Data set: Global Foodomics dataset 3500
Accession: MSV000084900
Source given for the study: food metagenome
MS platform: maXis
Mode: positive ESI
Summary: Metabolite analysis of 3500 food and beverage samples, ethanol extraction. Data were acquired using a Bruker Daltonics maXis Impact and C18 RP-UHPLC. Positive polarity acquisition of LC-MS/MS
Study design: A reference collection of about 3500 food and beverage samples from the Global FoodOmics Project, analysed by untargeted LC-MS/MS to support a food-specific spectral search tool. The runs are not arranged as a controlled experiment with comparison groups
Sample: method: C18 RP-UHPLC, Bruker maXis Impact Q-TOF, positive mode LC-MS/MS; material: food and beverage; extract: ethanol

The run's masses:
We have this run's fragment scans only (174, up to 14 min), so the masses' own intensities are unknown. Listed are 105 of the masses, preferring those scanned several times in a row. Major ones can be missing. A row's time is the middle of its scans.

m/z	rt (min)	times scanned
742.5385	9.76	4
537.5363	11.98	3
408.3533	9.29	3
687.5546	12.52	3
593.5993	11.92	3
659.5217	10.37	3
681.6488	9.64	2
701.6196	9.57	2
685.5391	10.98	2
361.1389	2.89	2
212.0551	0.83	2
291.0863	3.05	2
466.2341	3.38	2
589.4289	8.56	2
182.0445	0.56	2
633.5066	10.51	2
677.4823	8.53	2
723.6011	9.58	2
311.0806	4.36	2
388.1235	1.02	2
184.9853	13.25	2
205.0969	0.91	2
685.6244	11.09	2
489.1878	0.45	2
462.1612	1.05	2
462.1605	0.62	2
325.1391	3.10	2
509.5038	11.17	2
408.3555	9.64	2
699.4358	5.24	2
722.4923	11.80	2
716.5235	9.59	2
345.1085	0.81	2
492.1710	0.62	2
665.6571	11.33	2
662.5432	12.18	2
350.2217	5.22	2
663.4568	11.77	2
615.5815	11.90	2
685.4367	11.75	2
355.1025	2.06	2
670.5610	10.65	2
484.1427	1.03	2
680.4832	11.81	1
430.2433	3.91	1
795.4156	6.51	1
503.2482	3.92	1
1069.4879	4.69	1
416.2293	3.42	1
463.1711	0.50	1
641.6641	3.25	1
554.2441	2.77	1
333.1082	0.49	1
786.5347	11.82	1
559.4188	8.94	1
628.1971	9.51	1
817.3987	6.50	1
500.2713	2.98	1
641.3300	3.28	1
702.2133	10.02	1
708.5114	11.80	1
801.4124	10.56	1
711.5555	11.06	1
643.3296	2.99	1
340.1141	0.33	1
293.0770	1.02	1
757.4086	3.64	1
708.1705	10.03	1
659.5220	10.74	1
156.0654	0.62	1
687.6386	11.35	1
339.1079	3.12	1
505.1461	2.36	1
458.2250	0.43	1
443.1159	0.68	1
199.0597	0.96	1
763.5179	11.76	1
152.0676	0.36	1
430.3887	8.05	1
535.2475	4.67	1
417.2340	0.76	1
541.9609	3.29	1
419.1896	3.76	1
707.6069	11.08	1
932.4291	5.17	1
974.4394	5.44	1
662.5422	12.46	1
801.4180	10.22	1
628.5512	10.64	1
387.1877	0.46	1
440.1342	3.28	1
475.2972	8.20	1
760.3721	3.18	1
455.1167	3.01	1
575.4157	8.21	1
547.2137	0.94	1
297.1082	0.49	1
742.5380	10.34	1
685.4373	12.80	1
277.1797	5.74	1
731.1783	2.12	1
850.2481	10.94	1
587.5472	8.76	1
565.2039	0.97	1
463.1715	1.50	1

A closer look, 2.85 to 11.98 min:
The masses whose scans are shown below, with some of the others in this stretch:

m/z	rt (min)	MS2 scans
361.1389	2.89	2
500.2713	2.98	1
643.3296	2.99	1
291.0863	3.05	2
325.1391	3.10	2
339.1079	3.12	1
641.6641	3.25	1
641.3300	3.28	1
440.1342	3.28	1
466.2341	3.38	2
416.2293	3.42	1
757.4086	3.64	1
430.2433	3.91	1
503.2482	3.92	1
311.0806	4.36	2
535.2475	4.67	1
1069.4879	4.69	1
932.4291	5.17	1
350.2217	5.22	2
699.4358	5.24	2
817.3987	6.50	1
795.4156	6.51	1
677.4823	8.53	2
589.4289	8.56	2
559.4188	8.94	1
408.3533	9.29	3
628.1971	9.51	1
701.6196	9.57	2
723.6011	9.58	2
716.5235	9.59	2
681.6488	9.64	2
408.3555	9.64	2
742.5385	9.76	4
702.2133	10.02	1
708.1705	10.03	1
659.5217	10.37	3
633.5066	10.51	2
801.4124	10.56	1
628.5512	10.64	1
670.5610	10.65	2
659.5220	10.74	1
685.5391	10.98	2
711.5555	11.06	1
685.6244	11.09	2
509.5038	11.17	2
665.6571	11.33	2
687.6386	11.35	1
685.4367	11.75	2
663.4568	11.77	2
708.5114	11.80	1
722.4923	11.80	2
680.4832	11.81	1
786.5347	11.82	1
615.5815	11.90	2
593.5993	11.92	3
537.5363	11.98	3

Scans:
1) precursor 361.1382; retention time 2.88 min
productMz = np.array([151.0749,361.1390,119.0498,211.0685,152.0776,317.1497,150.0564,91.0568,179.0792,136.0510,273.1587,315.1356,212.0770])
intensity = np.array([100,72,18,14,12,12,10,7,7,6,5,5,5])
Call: C18H21N2O6+; most likely C18H20N2O6 as [M+H]+. No structure assigned.
Assigned peaks:
119.0498: C8H7O+
151.0749: C9H11O2+
273.1587: C16H21N2O2+ (C2O4 lost)
317.1497: C17H21N2O4+ (CO2 lost)
361.1390: C18H21N2O6+ precursor
Chance of each structure for C18H20N2O6 [M+H]+:
betaxanthin, COc1cc(CCNC=CC2=CC(C(=O)O)=NC(C(=O)O)C2)ccc1O, p=48%
none of these, p=52%

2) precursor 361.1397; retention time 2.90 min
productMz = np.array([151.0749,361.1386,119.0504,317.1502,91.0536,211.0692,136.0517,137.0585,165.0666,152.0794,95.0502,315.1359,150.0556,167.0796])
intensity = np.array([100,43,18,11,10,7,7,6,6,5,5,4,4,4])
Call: C18H21N2O6+; most likely C18H20N2O6 as [M+H]+. No structure assigned. Likely class: Phenols.
Assigned peaks:
91.0536: C7H7+
150.0556: C8H8NO2+
151.0749: C9H11O2+
165.0666: C8H9N2O2+
317.1502: C17H21N2O4+ (CO2 lost)
361.1386: C18H21N2O6+ precursor
Chance of each structure for C18H20N2O6 [M+H]+:
betaxanthin, COc1cc(CCNC=CC2=CC(C(=O)O)=NC(C(=O)O)C2)ccc1O, p=48%
none of these, p=52%

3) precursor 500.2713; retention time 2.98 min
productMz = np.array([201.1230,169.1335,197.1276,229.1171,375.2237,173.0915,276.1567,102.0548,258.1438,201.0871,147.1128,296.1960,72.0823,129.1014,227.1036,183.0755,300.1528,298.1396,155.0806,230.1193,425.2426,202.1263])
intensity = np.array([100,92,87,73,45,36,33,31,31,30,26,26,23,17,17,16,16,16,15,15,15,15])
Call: C22H38N5O8+; most likely C22H37N5O8 as [M+H]+. No structure assigned.
Assigned peaks:
102.0548: C4H8NO2+
129.1014: C6H13N2O+
147.1128: C6H15N2O2+
155.0806: C7H11N2O2+
169.1335: C9H17N2O+
173.0915: C7H13N2O3+
183.0755: C8H11N2O3+
197.1276: C10H17N2O2+
201.0871: C8H13N2O4+
201.1230: C9H17N2O3+
227.1036: C10H15N2O4+
229.1171: C10H17N2O4+
258.1438: C11H20N3O4+
296.1960: C15H26N3O3+
298.1396: C13H20N3O5+
375.2237: C16H31N4O6+
Chance of each structure for C22H37N5O8 [M+H]+:
CC(C)C(NC(=O)C(CCC(=O)O)NC(=O)C(NC(=O)C1CCCN1)C(C)C)C(=O)NCC(=O)O (in silico), p=5%
CC(C)C(NC(=O)C1CCCN1)C(=O)NC(C(=O)NC(CCC(=O)O)C(=O)NCC(=O)O)C(C)C (in silico), p=5%
none of these, p=90%

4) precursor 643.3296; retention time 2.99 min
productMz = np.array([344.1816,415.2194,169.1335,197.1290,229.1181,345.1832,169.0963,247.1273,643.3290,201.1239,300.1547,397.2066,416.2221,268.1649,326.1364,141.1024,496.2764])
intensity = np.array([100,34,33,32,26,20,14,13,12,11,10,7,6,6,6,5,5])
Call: C28H47N6O11+; most likely C28H46N6O11 as [M+H]+. No structure assigned.
Assigned peaks:
141.1024: C7H13N2O+
169.0963: C8H13N2O2+
169.1335: C9H17N2O+
197.1290: C10H17N2O2+
201.1239: C9H17N2O3+
268.1649: C13H22N3O3+
300.1547: C13H22N3O5+
344.1816: C15H26N3O6+
643.3290: C28H47N6O11+ precursor

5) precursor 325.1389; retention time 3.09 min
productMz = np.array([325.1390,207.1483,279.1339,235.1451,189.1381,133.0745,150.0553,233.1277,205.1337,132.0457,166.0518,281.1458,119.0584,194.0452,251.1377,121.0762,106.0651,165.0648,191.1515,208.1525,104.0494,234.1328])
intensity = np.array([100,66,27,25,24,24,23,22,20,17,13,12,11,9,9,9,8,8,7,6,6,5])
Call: C15H21N2O6+; most likely C15H20N2O6 as [M+H]+. No structure assigned.
Assigned peaks:
104.0494: C7H6N+
106.0651: C7H8N+
121.0762: C7H9N2+
150.0553: C8H8NO2+
165.0648: C8H9N2O2+
166.0518: C11H6N2+•
189.1381: C12H17N2+
194.0452: C9H8NO4+
205.1337: C12H17N2O+
207.1483: C12H19N2O+
233.1277: C13H17N2O2+ (C2H4O4 lost)
235.1451: C13H19N2O2+ (C2H2O4 lost)
251.1377: C13H19N2O3+ (C2H2O3 lost)
279.1339: C14H19N2O4+ (CH2O2 lost)
325.1390: C15H21N2O6+ precursor
Chance of each structure for C15H20N2O6 [M+H]+:
CCC(C)C(N=CC=C1C=C(C(=O)O)NC(C(=O)O)C1)C(=O)O, p=39%
CC(C)CC(N=CC=C1C=C(C(=O)O)NC(C(=O)O)C1)C(=O)O, p=9%
none of these, p=52%

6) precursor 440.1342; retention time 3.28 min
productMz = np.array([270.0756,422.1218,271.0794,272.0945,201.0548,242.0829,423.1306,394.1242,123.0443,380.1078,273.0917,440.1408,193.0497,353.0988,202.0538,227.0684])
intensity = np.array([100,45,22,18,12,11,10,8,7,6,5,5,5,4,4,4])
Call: The ion is C23H22NO8+.
Assigned peaks:
123.0443: C7H7O2+
193.0497: C10H9O4+
201.0548: C12H9O3+
270.0756: C15H12NO4+
273.0917: C19H13O2+
422.1218: C23H20NO7+ (H2O lost)

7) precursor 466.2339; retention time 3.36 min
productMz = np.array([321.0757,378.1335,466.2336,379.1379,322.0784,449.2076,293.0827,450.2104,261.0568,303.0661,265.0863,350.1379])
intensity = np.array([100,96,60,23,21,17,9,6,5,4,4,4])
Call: C26H32N3O5+; most likely C26H31N3O5 as [M+H]+. No structure assigned.
Assigned peaks:
265.0863: C17H13O3+
321.0757: C19H13O5+
350.1379: C21H20NO4+
378.1335: C22H20NO5+ (C4H12N2 lost)
449.2076: C26H29N2O5+ (NH3 lost)
466.2336: C26H32N3O5+ precursor
Chance of each structure for C26H31N3O5 [M+H]+:
COc1cc2ccc1Oc1cc(ccc1O)C=CC(=O)NCCCCNCCCNC(=O)C=C2, p=18%
COc1cc2ccc1C=CC(=O)NCCCCNCCCNC(=O)C=Cc1ccc(O)c(c1)O2, p=16%
none of these, p=66%

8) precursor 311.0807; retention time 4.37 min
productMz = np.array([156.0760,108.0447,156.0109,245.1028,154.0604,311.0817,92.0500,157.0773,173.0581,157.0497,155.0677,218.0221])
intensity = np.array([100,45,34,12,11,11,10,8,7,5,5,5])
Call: Likely Sulfadimethoxine, COc1cc(NS(=O)(=O)c2ccc(N)cc2)nc(OC)n1 (C12H14N4O4S, [M+H]+). Likely class: Benzene and substituted derivatives.
Assigned peaks:
92.0500: C6H6N+ (piece *c1ccc(N)cc1)
108.0447: C6H6NO+
154.0604: C6H8N3O2+ (piece *Nc1cc(OC)nc(OC)n1)
156.0109: C6H6NO2S+ (piece *S(=O)(=O)c1ccc(N)cc1)
156.0760: C6H10N3O2+ (piece *Nc1cc(OC)nc(OC)n1)
157.0497: C7H9O4+
218.0221: C6H8N3O4S+ (piece *S(=O)(=O)Nc1cc(OC)nc(OC)n1)
245.1028: C12H13N4O2+ (H2O2S lost)
311.0817: C12H15N4O4S+ precursor
Chance of each structure for C12H14N4O4S [M+H]+:
Sulfadimethoxine, COc1cc(NS(=O)(=O)c2ccc(N)cc2)nc(OC)n1, p=78%
sulphamoprine, COc1cc(OC)nc(NS(=O)(=O)c2ccc(N)cc2)n1, p=9%
Sulfadoxine, COc1ncnc(NS(=O)(=O)c2ccc(N)cc2)c1OC, p=5%
none of these, p=8%

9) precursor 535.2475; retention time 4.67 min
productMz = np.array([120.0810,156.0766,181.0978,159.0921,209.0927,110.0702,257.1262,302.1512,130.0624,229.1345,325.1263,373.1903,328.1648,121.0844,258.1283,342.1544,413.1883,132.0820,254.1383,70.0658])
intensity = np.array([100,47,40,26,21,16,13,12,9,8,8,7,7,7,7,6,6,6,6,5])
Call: Low-mass fragments fit 120.0810 C8H10N+, 70.0658 C4H8N+. Often a marker: 120.0810 (phenylalanine immonium); isomers are possible. No formula scored well. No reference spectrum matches.

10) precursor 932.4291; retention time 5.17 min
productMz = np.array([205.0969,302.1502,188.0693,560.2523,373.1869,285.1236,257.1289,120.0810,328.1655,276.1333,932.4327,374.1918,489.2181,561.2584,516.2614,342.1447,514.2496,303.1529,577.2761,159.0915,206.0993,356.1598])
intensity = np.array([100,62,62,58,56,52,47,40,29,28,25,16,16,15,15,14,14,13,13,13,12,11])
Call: Low-mass fragments fit 159.0915 C10H11N2+, 120.0810 C8H10N+. Often a marker: 120.0810 (phenylalanine immonium); isomers are possible. No formula scored well. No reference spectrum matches.

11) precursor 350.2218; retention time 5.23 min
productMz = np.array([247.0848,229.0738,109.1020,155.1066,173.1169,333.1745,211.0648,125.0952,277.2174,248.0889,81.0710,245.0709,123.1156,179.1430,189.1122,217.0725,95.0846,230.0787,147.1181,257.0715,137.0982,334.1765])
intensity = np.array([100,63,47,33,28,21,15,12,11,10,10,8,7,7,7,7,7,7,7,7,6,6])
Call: Low-mass fragments fit 109.1020 C8H13+, 95.0846 C7H11+. No formula scored well. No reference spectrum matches.

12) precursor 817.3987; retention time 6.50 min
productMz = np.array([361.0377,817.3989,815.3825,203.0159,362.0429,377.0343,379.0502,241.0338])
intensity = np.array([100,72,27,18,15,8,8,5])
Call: Likely Betavulgaroside IV, CC1(C)CCC2(C(=O)O)CCC3(C)C(=CCC4C5(C)CCC(OC6OC(C(=O)O)C(O)C(OC(OCC(=O)O)C(O)C(=O)O)C6O)C(C)(C)C5CCC43C)C2C1 or a close isomer (C41H62O15, [M+Na]+). Likely class: Prenol lipids.
Assigned peaks:
203.0159: C5H8NaO7+
241.0338: C10H9O7+
817.3989: C41H62NaO15+ precursor

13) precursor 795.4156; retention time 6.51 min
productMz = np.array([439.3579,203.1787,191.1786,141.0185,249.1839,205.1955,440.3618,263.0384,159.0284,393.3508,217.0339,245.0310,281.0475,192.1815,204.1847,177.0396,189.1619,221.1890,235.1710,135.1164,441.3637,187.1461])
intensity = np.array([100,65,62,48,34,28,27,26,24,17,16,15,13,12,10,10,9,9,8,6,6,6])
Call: Comes out with scan 12, and together they fit one molecule, C41H62O15, as [M+Na]+ there and [M+H]+ here. Tentatively Betavulgaroside IV, CC1(C)CCC2(C(=O)O)CCC3(C)C(=CCC4C5(C)CCC(OC6OC(C(=O)O)C(O)C(OC(OCC(=O)O)C(O)C(=O)O)C6O)C(C)(C)C5CCC43C)C2C1 or a related isomer (C41H62O15, [M+H]+).
Assigned peaks:
135.1164: C10H15+
141.0185: C6H5O4+
159.0284: C6H7O5+
177.0396: C6H9O6+
191.1786: C14H23+
203.1787: C15H23+
205.1955: C15H25+
217.0339: C8H9O7+
221.1890: C15H25O+
249.1839: C16H25O2+
263.0384: C9H11O9+
393.3508: C29H45+
439.3579: C30H47O2+
Chance of each structure for C41H62O15 [M+H]+:
Betavulgaroside IV, CC1(C)CCC2(C(=O)O)CCC3(C)C(=CCC4C5(C)CCC(OC6OC(C(=O)O)C(O)C(OC(OCC(=O)O)C(O)C(=O)O)C6O)C(C)(C)C5CCC43C)C2C1, p=40%
none of these, p=60%

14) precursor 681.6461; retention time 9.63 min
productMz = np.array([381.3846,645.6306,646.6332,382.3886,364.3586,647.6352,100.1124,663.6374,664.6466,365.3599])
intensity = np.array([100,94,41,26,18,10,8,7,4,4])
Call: Tentatively CCCCCCC(O)CCCCCCCCCCC(=O)NCCCCCCNC(=O)CCCCCCCCCCC(O)CCCCCC or a related isomer (C42H84N2O4, [M+H]+).
Assigned peaks:
100.1124: C6H14N+
364.3586: C24H46NO+
381.3846: C24H49N2O+
645.6306: C42H81N2O2+ (2 H2O lost)
663.6374: C42H83N2O3+ (H2O lost)

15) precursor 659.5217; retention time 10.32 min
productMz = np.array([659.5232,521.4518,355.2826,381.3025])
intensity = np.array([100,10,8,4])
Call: Tentative composition C39H72NaO6+.
Assigned peaks:
521.4518: C31H62NaO4+
659.5232: C39H72NaO6+ precursor

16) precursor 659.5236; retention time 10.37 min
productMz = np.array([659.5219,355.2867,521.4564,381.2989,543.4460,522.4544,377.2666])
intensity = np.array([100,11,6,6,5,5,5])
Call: The ion is C39H72NaO6+.

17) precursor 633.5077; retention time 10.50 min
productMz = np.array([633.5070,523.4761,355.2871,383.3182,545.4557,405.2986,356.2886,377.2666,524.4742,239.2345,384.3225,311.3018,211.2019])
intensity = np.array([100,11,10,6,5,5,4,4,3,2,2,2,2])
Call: The ion is C37H70NaO6+. This scan alone may not settle the call.

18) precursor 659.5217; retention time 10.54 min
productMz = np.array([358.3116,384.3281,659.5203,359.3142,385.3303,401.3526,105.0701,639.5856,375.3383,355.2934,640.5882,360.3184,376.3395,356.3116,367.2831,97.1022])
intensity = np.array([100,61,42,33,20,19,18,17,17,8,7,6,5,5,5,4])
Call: The ion is C39H72NaO6+. This scan alone may not settle the call. Some main peaks are unassigned, so the spectrum may be mixed.

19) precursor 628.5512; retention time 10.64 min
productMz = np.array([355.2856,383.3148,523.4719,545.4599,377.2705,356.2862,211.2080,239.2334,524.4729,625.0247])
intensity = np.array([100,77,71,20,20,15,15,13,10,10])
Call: C37H74NO6+; most likely C37H70O6 as [M+NH4]+. No structure assigned. Likely class: Glycerolipids.
Assigned peaks:
355.2856: C21H39O4+
383.3148: C23H43O4+
523.4719: C33H63O4+

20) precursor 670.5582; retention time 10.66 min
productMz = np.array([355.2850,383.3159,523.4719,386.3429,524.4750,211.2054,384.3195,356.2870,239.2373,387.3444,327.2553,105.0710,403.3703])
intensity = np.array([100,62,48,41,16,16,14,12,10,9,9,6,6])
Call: C39H76NO7+; most likely C39H72O7 as [M+NH4]+. No structure assigned.
Assigned peaks:
211.2054: C14H27O+
239.2373: C16H31O+
355.2850: C21H39O4+
383.3159: C23H43O4+
523.4719: C33H63O4+

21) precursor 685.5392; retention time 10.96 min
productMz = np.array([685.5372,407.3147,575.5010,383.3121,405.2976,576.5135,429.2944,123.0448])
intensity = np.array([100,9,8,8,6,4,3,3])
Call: Tentative composition C41H74NaO6+.
Assigned peaks:
123.0448: C7H7O2+
383.3121: C21H44NaO4+
576.5135: C37H68O4+•
685.5372: C41H74NaO6+ precursor

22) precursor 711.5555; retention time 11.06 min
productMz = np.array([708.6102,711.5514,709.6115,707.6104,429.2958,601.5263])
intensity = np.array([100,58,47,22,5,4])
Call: Tentative composition C43H76NaO6+. This scan alone may not settle the call. Some main peaks are unassigned, so the spectrum may be mixed.

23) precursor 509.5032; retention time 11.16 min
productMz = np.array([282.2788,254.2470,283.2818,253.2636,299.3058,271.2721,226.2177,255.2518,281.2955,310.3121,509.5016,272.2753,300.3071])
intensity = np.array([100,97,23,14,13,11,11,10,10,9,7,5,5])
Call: Tentatively N-[2-(tetradecanoylamino)ethyl]hexadecanamide, CCCCCCCCCCCCCCCC(=O)NCCNC(=O)CCCCCCCCCCCCC or a related isomer (C32H64N2O2, [M+H]+). Likely class: Fatty Acyls.
Assigned peaks:
226.2177: C14H28NO+
253.2636: C16H33N2+
254.2470: C16H32NO+
281.2955: C18H37N2+
282.2788: C18H36NO+
299.3058: C18H39N2O+
509.5016: C32H65N2O2+ precursor

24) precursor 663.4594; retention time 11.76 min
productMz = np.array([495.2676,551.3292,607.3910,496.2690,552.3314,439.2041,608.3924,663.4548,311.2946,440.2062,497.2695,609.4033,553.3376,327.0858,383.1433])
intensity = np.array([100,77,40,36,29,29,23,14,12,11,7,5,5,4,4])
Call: Likely Tris(2,4-di-tert-butylphenyl)phosphate, CC(C)(C)c1ccc(OP(=O)(Oc2ccc(C(C)(C)C)cc2C(C)(C)C)Oc2ccc(C(C)(C)C)cc2C(C)(C)C)c(C(C)(C)C)c1 (C42H63O4P, [M+H]+).
Assigned peaks:
439.2041: C26H32O4P+
495.2676: C30H40O4P+
551.3292: C34H48O4P+
607.3910: C38H56O4P+ (C4H8 lost)
609.4033: C38H58O4P+ (C4H6 lost)
663.4548: C42H64O4P+ precursor
Chance of each structure for C42H63O4P [M+H]+:
Tris(2,4-di-tert-butylphenyl)phosphate, CC(C)(C)c1ccc(OP(=O)(Oc2ccc(C(C)(C)C)cc2C(C)(C)C)Oc2ccc(C(C)(C)C)cc2C(C)(C)C)c(C(C)(C)C)c1, p=84%
none of these, p=16%

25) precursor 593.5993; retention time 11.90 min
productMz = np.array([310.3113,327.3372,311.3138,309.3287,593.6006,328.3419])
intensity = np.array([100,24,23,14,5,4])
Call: Likely CCCCCCCCCCCCCCCCCC(=O)NCCNC(=O)CCCCCCCCCCCCCCCCC or a close isomer (C38H76N2O2, [M+H]+).
Assigned peaks:
310.3113: C20H40NO+
327.3372: C20H43N2O+
593.6006: C38H77N2O2+ precursor

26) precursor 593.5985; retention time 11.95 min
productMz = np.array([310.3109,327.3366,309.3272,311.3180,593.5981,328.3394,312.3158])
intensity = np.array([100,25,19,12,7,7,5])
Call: Likely CCCCCCCCCCCCCCCCCC(=O)NCCNC(=O)CCCCCCCCCCCCCCCCC or a close isomer (C38H76N2O2, [M+H]+).
Assigned peaks:
309.3272: C20H41N2+
310.3109: C20H40NO+
327.3366: C20H43N2O+
593.5981: C38H77N2O2+ precursor

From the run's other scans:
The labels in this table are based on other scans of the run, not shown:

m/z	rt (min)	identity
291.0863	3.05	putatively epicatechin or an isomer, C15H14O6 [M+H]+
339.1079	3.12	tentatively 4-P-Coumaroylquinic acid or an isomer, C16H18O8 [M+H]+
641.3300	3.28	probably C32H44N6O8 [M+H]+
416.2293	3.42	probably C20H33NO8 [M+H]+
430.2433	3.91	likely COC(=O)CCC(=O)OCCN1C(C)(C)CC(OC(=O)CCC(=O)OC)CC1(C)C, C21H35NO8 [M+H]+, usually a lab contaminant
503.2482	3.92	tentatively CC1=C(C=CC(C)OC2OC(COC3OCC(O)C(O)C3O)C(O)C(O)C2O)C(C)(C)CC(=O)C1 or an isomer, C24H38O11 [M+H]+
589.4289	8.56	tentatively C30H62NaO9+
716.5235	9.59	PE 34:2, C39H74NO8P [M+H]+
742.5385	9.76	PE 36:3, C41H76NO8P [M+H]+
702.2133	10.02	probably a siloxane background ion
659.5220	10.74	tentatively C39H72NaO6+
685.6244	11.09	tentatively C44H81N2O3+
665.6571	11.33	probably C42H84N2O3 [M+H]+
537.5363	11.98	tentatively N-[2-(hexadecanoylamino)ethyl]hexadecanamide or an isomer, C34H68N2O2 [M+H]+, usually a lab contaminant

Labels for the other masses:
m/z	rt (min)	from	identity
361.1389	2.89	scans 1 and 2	probably C18H20N2O6 [M+H]+
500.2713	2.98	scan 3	probably C22H37N5O8 [M+H]+
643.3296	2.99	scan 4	probably C28H46N6O11 [M+H]+
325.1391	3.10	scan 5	probably C15H20N2O6 [M+H]+
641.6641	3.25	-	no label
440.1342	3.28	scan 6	C23H22NO8+
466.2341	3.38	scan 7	probably C26H31N3O5 [M+H]+
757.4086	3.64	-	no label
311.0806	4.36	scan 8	likely Sulfadimethoxine, C12H14N4O4S [M+H]+, often an added standard
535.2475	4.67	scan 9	no label
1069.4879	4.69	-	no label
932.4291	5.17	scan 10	no label
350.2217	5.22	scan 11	no label
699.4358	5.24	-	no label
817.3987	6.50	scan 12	likely Betavulgaroside IV or an isomer, C41H62O15 [M+Na]+
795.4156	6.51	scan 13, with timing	probably [M+H]+ of the molecule that gives 817.3987 (likely Betavulgaroside IV or an isomer)
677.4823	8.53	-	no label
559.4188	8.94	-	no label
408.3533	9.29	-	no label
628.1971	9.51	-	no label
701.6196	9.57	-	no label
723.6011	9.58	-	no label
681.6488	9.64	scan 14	tentatively CCCCCCC(O)CCCCCCCCCCC(=O)NCCCCCCNC(=O)CCCCCCCCCCC(O)CCCCCC or an isomer, C42H84N2O4 [M+H]+, usually a lab contaminant
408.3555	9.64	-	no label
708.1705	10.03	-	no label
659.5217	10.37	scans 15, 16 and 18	tentatively C39H72NaO6+
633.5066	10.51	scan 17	probably C37H70NaO6+
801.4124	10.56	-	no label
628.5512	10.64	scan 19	probably C37H70O6 [M+NH4]+
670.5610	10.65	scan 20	probably C39H72O7 [M+NH4]+
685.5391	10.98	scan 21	tentatively C41H74NaO6+
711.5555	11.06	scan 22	tentatively C43H76NaO6+ (the spectrum may be mixed)
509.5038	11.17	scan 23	tentatively N-[2-(tetradecanoylamino)ethyl]hexadecanamide or an isomer, C32H64N2O2 [M+H]+, usually a lab contaminant
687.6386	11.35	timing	probably [M+Na]+ of the molecule that gives 665.6571 (C42H84N2O3)
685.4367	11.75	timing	probably [M+Na]+ of the molecule that gives 663.4568 (likely Tris(2,4-di-tert-butylphenyl)phosphate), usually a lab contaminant
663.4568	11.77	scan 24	likely Tris(2,4-di-tert-butylphenyl)phosphate, C42H63O4P [M+H]+, usually a lab contaminant
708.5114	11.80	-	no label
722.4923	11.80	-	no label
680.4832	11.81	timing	probably [M+NH4]+ of the molecule that gives 663.4568 (likely Tris(2,4-di-tert-butylphenyl)phosphate), usually a lab contaminant
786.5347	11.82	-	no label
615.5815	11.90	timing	probably [M+Na]+ of the molecule that gives 593.5993 (C38H76N2O2), usually a lab contaminant
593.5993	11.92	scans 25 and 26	likely CCCCCCCCCCCCCCCCCC(=O)NCCNC(=O)CCCCCCCCCCCCCCCCC or an isomer, C38H76N2O2 [M+H]+, usually a lab contaminant

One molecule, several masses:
- At 6.50 min, 2 masses probably come from one molecule, likely Betavulgaroside IV or an isomer (C41H62O15): 817.3987 [M+Na]+ and 795.4156 [M+H]+.
- At 11.33 min, 2 masses probably come from one molecule, C42H84N2O3: 665.6571 [M+H]+ and 687.6386 [M+Na]+.
- At 11.77 min, 3 masses probably come from one molecule, likely Tris(2,4-di-tert-butylphenyl)phosphate (C42H63O4P), usually a lab contaminant: 663.4568 [M+H]+, 685.4367 [M+Na]+ and 680.4832 [M+NH4]+.
- At 11.92 min, 2 masses probably come from one molecule, likely CCCCCCCCCCCCCCCCCC(=O)NCCNC(=O)CCCCCCCCCCCCCCCCC or an isomer (C38H76N2O2), usually a lab contaminant: 593.5993 [M+H]+ and 615.5815 [M+Na]+.